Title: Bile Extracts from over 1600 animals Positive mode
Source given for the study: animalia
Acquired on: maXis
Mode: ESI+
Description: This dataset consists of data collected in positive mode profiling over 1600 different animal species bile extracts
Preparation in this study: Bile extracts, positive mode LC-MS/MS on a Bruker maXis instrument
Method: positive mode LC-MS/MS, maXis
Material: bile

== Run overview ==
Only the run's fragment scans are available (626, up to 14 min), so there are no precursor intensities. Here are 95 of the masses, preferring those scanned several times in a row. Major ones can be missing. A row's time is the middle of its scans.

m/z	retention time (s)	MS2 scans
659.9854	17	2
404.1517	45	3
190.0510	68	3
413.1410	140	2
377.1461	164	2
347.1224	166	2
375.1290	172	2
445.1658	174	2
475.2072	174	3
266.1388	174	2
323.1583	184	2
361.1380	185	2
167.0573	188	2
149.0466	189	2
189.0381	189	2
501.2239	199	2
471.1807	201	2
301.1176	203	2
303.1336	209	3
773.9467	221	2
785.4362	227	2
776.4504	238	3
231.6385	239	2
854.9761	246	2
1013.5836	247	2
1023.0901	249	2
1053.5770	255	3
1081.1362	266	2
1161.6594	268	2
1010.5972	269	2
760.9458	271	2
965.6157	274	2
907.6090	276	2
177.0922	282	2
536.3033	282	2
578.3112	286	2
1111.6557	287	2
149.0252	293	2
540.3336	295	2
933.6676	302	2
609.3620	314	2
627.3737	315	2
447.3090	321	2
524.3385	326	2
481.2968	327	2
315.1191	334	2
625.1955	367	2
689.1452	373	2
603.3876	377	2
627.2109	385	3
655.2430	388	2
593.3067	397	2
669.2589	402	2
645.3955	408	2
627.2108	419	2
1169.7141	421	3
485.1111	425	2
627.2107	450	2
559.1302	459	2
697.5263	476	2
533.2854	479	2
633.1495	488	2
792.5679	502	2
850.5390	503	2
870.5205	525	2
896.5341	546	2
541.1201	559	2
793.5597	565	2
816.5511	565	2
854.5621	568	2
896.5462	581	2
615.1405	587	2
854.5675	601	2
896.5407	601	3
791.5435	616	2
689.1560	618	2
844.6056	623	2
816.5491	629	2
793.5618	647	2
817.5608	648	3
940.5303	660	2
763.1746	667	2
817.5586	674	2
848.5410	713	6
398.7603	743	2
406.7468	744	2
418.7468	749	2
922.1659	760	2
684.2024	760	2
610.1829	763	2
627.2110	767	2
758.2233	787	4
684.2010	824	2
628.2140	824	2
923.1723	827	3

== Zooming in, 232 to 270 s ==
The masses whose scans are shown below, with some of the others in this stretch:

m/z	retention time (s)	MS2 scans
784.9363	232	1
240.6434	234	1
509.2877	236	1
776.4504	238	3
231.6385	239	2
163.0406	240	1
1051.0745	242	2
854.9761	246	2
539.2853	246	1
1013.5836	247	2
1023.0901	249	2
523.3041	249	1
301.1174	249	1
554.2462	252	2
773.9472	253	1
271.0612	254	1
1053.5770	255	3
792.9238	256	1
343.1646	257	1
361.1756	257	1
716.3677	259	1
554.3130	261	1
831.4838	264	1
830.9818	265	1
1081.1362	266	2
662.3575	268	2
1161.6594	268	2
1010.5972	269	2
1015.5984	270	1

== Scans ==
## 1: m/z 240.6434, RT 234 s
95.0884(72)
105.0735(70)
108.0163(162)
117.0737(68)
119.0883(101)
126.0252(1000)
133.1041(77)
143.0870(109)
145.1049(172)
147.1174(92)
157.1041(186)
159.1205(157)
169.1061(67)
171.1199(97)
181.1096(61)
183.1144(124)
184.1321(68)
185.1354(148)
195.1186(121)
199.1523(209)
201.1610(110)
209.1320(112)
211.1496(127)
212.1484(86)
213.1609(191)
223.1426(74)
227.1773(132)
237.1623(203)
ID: Not annotated.

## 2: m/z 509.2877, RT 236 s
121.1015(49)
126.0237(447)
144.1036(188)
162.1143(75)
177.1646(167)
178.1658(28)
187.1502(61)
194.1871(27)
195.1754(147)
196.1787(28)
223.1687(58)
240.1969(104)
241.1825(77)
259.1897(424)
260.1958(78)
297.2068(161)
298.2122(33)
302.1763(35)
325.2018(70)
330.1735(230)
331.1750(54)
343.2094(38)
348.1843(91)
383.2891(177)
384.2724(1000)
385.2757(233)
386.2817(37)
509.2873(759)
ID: Likely formula C23H44N2O8S ([M+H]+, ion C23H45N2O8S+). (p = 0.93).
Possible structures for C23H44N2O8S [M+H]+ (probability):
- C[N+](C)(C)CC(CC(=O)[O-])OC(=O)CCCCCCCCCCCCC(=O)NCCS(=O)(=O)O (in silico) (0.22)
- not listed (0.78)
Peaks:
- m/z 121.1015 C9H13+
- m/z 144.1036 C7H14NO2+
- m/z 162.1143 C7H16NO3+
- m/z 177.1646 C13H21+
- m/z 187.1502 C14H19+
- m/z 195.1754 C13H23O+
- m/z 223.1687 C14H23O2+
- m/z 240.1969 C14H26NO2+
- m/z 241.1825 C14H25O3+
- m/z 259.1897 C14H27O4+
- m/z 297.2068 C17H29O4+
- m/z 325.2018 C18H29O5+
- m/z 330.1735 C16H28NO4S+ loss of C7H17NO4
- m/z 348.1843 C16H30NO5S+ loss of C7H15NO3
- m/z 383.2891 C21H39N2O4+ loss of C2H6O4S
- m/z 509.2873 C23H45N2O8S+ (precursor)

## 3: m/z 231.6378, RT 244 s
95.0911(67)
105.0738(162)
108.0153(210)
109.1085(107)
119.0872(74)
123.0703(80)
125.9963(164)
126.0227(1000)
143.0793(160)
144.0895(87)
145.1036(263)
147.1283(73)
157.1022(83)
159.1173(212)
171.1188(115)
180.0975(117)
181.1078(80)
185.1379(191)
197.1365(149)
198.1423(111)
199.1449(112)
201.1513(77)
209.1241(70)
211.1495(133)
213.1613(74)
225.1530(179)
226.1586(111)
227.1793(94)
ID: Not annotated.

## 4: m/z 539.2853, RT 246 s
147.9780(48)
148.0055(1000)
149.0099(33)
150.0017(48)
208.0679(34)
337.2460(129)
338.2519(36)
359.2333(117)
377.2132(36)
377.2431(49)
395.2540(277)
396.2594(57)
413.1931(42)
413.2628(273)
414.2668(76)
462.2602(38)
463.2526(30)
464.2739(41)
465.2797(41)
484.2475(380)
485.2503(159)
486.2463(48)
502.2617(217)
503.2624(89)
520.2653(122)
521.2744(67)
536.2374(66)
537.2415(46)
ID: [M+Na]+ of C26H45NO7S; probably Taurocholic acid, CC(CCC(=O)NCCS(=O)(=O)O)C1CCC2C3C(O)CC4CC(O)CCC4(C)C3CC(O)C12C or a near isomer. (p = 0.80) Class: Steroids and steroid derivatives. The selected precursor is its M+1 isotope peak.

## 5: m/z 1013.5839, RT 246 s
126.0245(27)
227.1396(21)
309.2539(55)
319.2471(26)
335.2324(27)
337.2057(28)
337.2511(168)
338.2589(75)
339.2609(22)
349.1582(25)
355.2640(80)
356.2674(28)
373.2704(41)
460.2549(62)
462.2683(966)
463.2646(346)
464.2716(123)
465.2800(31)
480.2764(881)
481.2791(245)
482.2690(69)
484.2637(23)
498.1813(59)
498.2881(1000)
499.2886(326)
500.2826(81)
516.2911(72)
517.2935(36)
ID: Ion formula probably C52H89N2O13S2+. Another ion of the same compound would help confirm this. (p = 0.80).
Peaks:
- m/z 309.2539 C18H33N2O2+
- m/z 355.2640 C24H35O2+
- m/z 464.2716 C22H42NO7S+
- m/z 482.2690 C32H36NO3+

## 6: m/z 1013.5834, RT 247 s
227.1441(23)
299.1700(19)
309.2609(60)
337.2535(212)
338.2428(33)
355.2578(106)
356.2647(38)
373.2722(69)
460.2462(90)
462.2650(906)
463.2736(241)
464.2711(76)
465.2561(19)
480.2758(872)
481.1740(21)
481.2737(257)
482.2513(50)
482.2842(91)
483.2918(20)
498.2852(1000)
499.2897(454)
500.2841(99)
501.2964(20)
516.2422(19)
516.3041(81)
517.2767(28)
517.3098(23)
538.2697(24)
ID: Ion formula probably C52H89N2O13S2+. Another ion of the same compound would help confirm this. (p = 0.57).
Peaks:
- m/z 355.2578 C19H35N2O4+
- m/z 462.2650 C29H36NO4+
- m/z 482.2842 C36H36N+

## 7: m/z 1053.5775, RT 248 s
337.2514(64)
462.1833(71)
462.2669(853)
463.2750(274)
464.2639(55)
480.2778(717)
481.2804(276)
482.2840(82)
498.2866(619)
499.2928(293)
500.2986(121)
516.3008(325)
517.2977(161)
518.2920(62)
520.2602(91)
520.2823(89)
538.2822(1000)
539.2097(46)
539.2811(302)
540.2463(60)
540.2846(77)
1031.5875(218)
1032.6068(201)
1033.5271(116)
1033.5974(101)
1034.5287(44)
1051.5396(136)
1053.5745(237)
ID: The ion is C52H90N2NaO14S2+. (p = 1.00) Class: Steroids and steroid derivatives.

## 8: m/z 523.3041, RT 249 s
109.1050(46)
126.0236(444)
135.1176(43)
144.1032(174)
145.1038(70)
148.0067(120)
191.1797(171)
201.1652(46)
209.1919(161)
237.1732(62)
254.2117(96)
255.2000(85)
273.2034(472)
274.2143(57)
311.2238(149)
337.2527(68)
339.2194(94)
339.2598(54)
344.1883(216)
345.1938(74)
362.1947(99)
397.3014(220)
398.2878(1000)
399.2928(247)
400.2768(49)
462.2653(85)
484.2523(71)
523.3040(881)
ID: Likely formula C24H46N2O8S ([M+H]+, ion C24H47N2O8S+). (p = 0.90).
Possible structures for C24H46N2O8S [M+H]+ (probability):
- C[N+](C)(C)CC(CC(=O)[O-])OC(=O)CCCCCCCCCCCCCC(=O)NCCS(=O)(=O)O (in silico) (0.22)
- not listed (0.78)
Peaks:
- m/z 126.0236 C2H8NO3S+
- m/z 135.1176 C10H15+
- m/z 144.1032 C7H14NO2+
- m/z 148.0067 C4H6NO3S+
- m/z 191.1797 C14H23+
- m/z 201.1652 C15H21+
- m/z 209.1919 C14H25O+
- m/z 254.2117 C15H28NO2+
- m/z 311.2238 C18H31O4+
- m/z 337.2527 C16H37N2O3S+ loss of C8H10O5
- m/z 344.1883 C17H30NO4S+ loss of C7H17NO4
- m/z 523.3040 C24H47N2O8S+ (precursor)

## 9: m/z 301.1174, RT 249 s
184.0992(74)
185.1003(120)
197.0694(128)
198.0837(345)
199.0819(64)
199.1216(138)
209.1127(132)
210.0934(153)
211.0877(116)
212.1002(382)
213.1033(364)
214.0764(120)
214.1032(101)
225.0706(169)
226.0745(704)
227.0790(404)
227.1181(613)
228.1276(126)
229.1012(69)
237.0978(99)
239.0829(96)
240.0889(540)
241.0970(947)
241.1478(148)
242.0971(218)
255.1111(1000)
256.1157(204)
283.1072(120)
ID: Likely formula C16H16N2O4 ([M+H]+, ion C16H17N2O4+). This scan alone may not settle the call. (p = 0.73).
Peaks:
- m/z 210.0934 C14H12NO+ loss of C2H5NO3
- m/z 211.0877 C13H11N2O+ loss of C3H6O3
- m/z 213.1033 C13H13N2O+ loss of C3H4O3
- m/z 227.1181 C14H15N2O+ loss of C2H2O3
- m/z 239.0829 C14H11N2O2+ loss of C2H6O2
- m/z 241.0970 C14H13N2O2+ loss of C2H4O2
- m/z 283.1072 C16H15N2O3+ loss of H2O

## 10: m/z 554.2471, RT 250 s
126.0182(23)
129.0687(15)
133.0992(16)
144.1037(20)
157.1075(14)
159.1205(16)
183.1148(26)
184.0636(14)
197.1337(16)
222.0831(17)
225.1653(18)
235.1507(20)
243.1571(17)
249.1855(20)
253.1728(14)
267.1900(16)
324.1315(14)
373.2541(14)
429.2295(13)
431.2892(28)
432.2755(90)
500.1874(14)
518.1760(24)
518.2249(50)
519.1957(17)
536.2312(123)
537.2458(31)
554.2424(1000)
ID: By mass alone: 144.1037 C7H14NO2+.

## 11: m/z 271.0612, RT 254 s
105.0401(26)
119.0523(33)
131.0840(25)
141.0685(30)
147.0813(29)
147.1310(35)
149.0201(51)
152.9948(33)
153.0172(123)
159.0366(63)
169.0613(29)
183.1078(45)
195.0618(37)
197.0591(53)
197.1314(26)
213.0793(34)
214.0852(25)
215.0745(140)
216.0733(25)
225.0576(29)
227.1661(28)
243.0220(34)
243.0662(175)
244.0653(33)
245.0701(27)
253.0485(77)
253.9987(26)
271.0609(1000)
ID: The ion is C15H11O5+.

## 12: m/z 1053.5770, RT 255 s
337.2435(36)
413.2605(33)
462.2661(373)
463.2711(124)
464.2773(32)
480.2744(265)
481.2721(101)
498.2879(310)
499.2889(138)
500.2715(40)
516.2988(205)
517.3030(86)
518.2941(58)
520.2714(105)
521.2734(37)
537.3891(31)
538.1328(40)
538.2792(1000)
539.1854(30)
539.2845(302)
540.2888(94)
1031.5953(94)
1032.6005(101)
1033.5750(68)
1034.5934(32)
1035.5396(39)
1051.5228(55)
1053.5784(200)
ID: The ion is C52H90N2NaO14S2+. (p = 1.00)

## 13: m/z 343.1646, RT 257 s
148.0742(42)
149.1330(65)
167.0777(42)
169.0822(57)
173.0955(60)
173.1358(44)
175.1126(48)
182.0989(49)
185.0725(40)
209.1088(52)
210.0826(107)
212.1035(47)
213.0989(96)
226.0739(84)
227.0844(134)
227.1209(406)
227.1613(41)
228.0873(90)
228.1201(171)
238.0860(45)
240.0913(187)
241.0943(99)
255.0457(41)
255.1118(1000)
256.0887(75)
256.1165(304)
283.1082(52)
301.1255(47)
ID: Ion formula probably C19H23N2O4+. Another ion of the same compound would help confirm this. (p = 0.53).
Peaks:
- m/z 149.1330 C11H17+ loss of C8H6N2O4
- m/z 173.0955 C12H13O+ loss of C7H10N2O3
- m/z 175.1126 C12H15O+ loss of C7H8N2O3
- m/z 185.0725 C11H9N2O+ loss of C8H14O3
- m/z 209.1088 C14H13N2+ loss of C5H10O4
- m/z 238.0860 C15H12NO2+ loss of C4H11NO2
- m/z 255.1118 C15H15N2O2+ loss of C4H8O2
- m/z 283.1082 C16H15N2O3+ loss of C3H8O

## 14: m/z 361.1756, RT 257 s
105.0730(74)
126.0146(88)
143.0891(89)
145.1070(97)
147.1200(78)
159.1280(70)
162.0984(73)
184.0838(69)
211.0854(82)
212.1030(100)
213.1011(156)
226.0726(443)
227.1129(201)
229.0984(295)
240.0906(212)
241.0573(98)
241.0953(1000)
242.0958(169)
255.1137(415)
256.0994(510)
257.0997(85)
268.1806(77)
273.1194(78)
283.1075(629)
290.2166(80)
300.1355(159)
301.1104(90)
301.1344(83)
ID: Ion formula probably C19H25N2O5+. (p = 0.56).
Possible structures for C19H24N2O5 [M+H]+ (probability):
- COc1cccc(C2c3c([nH][nH]c3=O)CC(C)(O)C2C(=O)OC(C)C)c1 (0.21)
- diethyl 2-acetamido-2-[1-(1H-indol-3-yl)ethyl]propanedioate, CCOC(=O)C(NC(C)=O)(C(=O)OCC)C(C)c1c[nH]c2ccccc12 (0.11)
- CCOC(=O)C(Cc1cn(C)c2ccccc12)(NC(C)=O)C(=O)OCC (0.08)
- COc1ccc(C2c3c([nH][nH]c3=O)CC(C)(O)C2C(=O)OC(C)C)cc1 (0.05)
- not listed (0.55)
Peaks:
- m/z 226.0726 C10H12NO5+ loss of C9H13N
- m/z 229.0984 C13H13N2O2+ loss of C6H12O3
- m/z 255.1137 C15H15N2O2+ loss of C4H10O3
- m/z 256.0994 C15H14NO3+ loss of C4H11NO2
- m/z 283.1075 C16H15N2O3+
- m/z 301.1104 C17H17O5+ loss of C2H8N2

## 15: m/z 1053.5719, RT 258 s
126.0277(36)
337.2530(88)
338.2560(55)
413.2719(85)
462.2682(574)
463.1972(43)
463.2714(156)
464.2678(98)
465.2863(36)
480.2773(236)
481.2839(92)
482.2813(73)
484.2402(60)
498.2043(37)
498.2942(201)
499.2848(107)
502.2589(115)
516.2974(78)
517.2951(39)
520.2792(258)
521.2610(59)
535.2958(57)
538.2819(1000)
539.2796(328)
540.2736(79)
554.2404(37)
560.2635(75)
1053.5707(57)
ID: The ion is C52H90N2NaO14S2+. Much of the strong signal is not assigned to this ion.

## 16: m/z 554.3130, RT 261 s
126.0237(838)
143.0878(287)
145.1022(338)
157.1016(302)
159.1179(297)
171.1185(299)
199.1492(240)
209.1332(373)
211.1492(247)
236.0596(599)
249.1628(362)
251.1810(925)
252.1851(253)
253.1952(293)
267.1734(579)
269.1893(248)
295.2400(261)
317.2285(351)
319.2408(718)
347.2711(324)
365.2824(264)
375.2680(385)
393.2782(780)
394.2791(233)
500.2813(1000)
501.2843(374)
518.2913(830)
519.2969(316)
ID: Level 3: related to the [M+H-H2O]+ ion of a known compound, CC(CCC(O)C(C)C(=O)NCCS(=O)(=O)O)C1CCC2C3C(O)CC4CC(O)CCC4(C)C3CC(O)C12C, with -H2 (-2.0157 Da). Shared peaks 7, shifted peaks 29. That gives C29H48NO7S+. The scaffold is a hypothesis.
Peaks:
- m/z 126.0237 C2H8NO3S+
- m/z 145.1022 C11H13+
- m/z 157.1016 C12H13+
- m/z 159.1179 C12H15+
- m/z 171.1185 C13H15+
- m/z 199.1492 C15H19+
- m/z 209.1332 C16H17+
- m/z 211.1492 C16H19+
- m/z 236.0596 C8H14NO5S+
- m/z 251.1810 C19H23+
- m/z 253.1952 C19H25+
- m/z 267.1734 C19H23O+
- m/z 375.2680 C27H35O+
- m/z 393.2782 C27H37O2+
- m/z 518.2913 C29H44NO5S+ loss of 2 H2O

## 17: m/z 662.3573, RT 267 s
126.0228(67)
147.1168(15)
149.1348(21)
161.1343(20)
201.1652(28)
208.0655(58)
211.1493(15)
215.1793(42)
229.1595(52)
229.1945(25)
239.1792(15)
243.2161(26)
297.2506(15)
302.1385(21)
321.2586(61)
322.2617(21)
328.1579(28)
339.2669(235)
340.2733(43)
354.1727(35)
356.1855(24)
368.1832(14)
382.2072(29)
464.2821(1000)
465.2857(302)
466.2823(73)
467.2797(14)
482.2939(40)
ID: Likely formula C32H55NO11S ([M+H]+, ion C32H56NO11S+). (p = 0.95). Class: Steroids and steroid derivatives.
Possible structures for C32H55NO11S [M+H]+ (probability):
- CC(CCC(=O)NCCS(=O)(=O)O)C1CCC2C3C(O)CC4CC(OC5OC(CO)C(O)C(O)C5O)CCC4(C)C3CCC12C (in silico) (0.18)
- CC(CCC(=O)NCCS(=O)(=O)O)C1CCC2C3C(OC4OC(CO)C(O)C(O)C4O)CC4CC(O)CCC4(C)C3CCC12C (in silico) (0.03)
- CC(CCC(=O)NCCS(=O)(=O)O)C1CCC2C3CCC4CC(OC5OC(CO)C(O)C(O)C5O)CCC4(C)C3CC(O)C12C (in silico) (0.03)
- not listed (0.76)
Peaks:
- m/z 126.0228 C2H8NO3S+
- m/z 208.0655 C7H14NO4S+
- m/z 215.1793 C16H23+
- m/z 229.1595 C16H21O+
- m/z 321.2586 C24H33+
- m/z 339.2669 C24H35O+
- m/z 482.2939 C26H44NO5S+ loss of C6H12O6

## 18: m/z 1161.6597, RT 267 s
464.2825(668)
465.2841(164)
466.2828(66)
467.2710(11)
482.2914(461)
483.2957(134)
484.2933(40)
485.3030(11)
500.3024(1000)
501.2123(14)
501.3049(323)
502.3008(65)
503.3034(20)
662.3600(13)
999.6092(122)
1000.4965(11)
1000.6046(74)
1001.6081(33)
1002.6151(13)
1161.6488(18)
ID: Ion formula probably C60H102N2NaO14S2+. Another ion of the same compound would help confirm this. (p = 0.75)

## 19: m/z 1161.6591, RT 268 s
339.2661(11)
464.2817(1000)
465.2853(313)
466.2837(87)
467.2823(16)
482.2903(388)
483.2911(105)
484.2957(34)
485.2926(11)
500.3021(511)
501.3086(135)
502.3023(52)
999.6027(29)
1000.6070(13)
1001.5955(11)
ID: Ion formula probably C60H102N2NaO14S2+. Another ion of the same compound would help confirm this. (p = 0.71)

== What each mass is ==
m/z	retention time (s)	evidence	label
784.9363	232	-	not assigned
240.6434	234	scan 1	not assigned
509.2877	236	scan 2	probably C23H44N2O8S [M+H]+
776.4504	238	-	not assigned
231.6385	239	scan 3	not assigned
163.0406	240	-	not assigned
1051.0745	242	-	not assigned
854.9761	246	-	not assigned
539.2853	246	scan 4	perhaps an isotope peak of C26H45NNaO7S+
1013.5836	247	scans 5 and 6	tentatively C52H89N2O13S2+
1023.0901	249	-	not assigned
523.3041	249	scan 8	probably C24H46N2O8S [M+H]+
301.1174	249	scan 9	probably C16H16N2O4 [M+H]+
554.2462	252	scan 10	not assigned
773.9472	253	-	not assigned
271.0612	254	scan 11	probably C15H11O5+
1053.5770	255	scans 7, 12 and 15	C52H90N2NaO14S2+
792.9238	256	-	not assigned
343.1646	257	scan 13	tentatively C19H23N2O4+
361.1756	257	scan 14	tentatively C19H25N2O5+
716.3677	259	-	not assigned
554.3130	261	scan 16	C29H48NO7S+
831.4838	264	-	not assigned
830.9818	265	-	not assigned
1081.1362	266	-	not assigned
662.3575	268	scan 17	probably C32H55NO11S [M+H]+
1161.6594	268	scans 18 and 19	tentatively C60H102N2NaO14S2+
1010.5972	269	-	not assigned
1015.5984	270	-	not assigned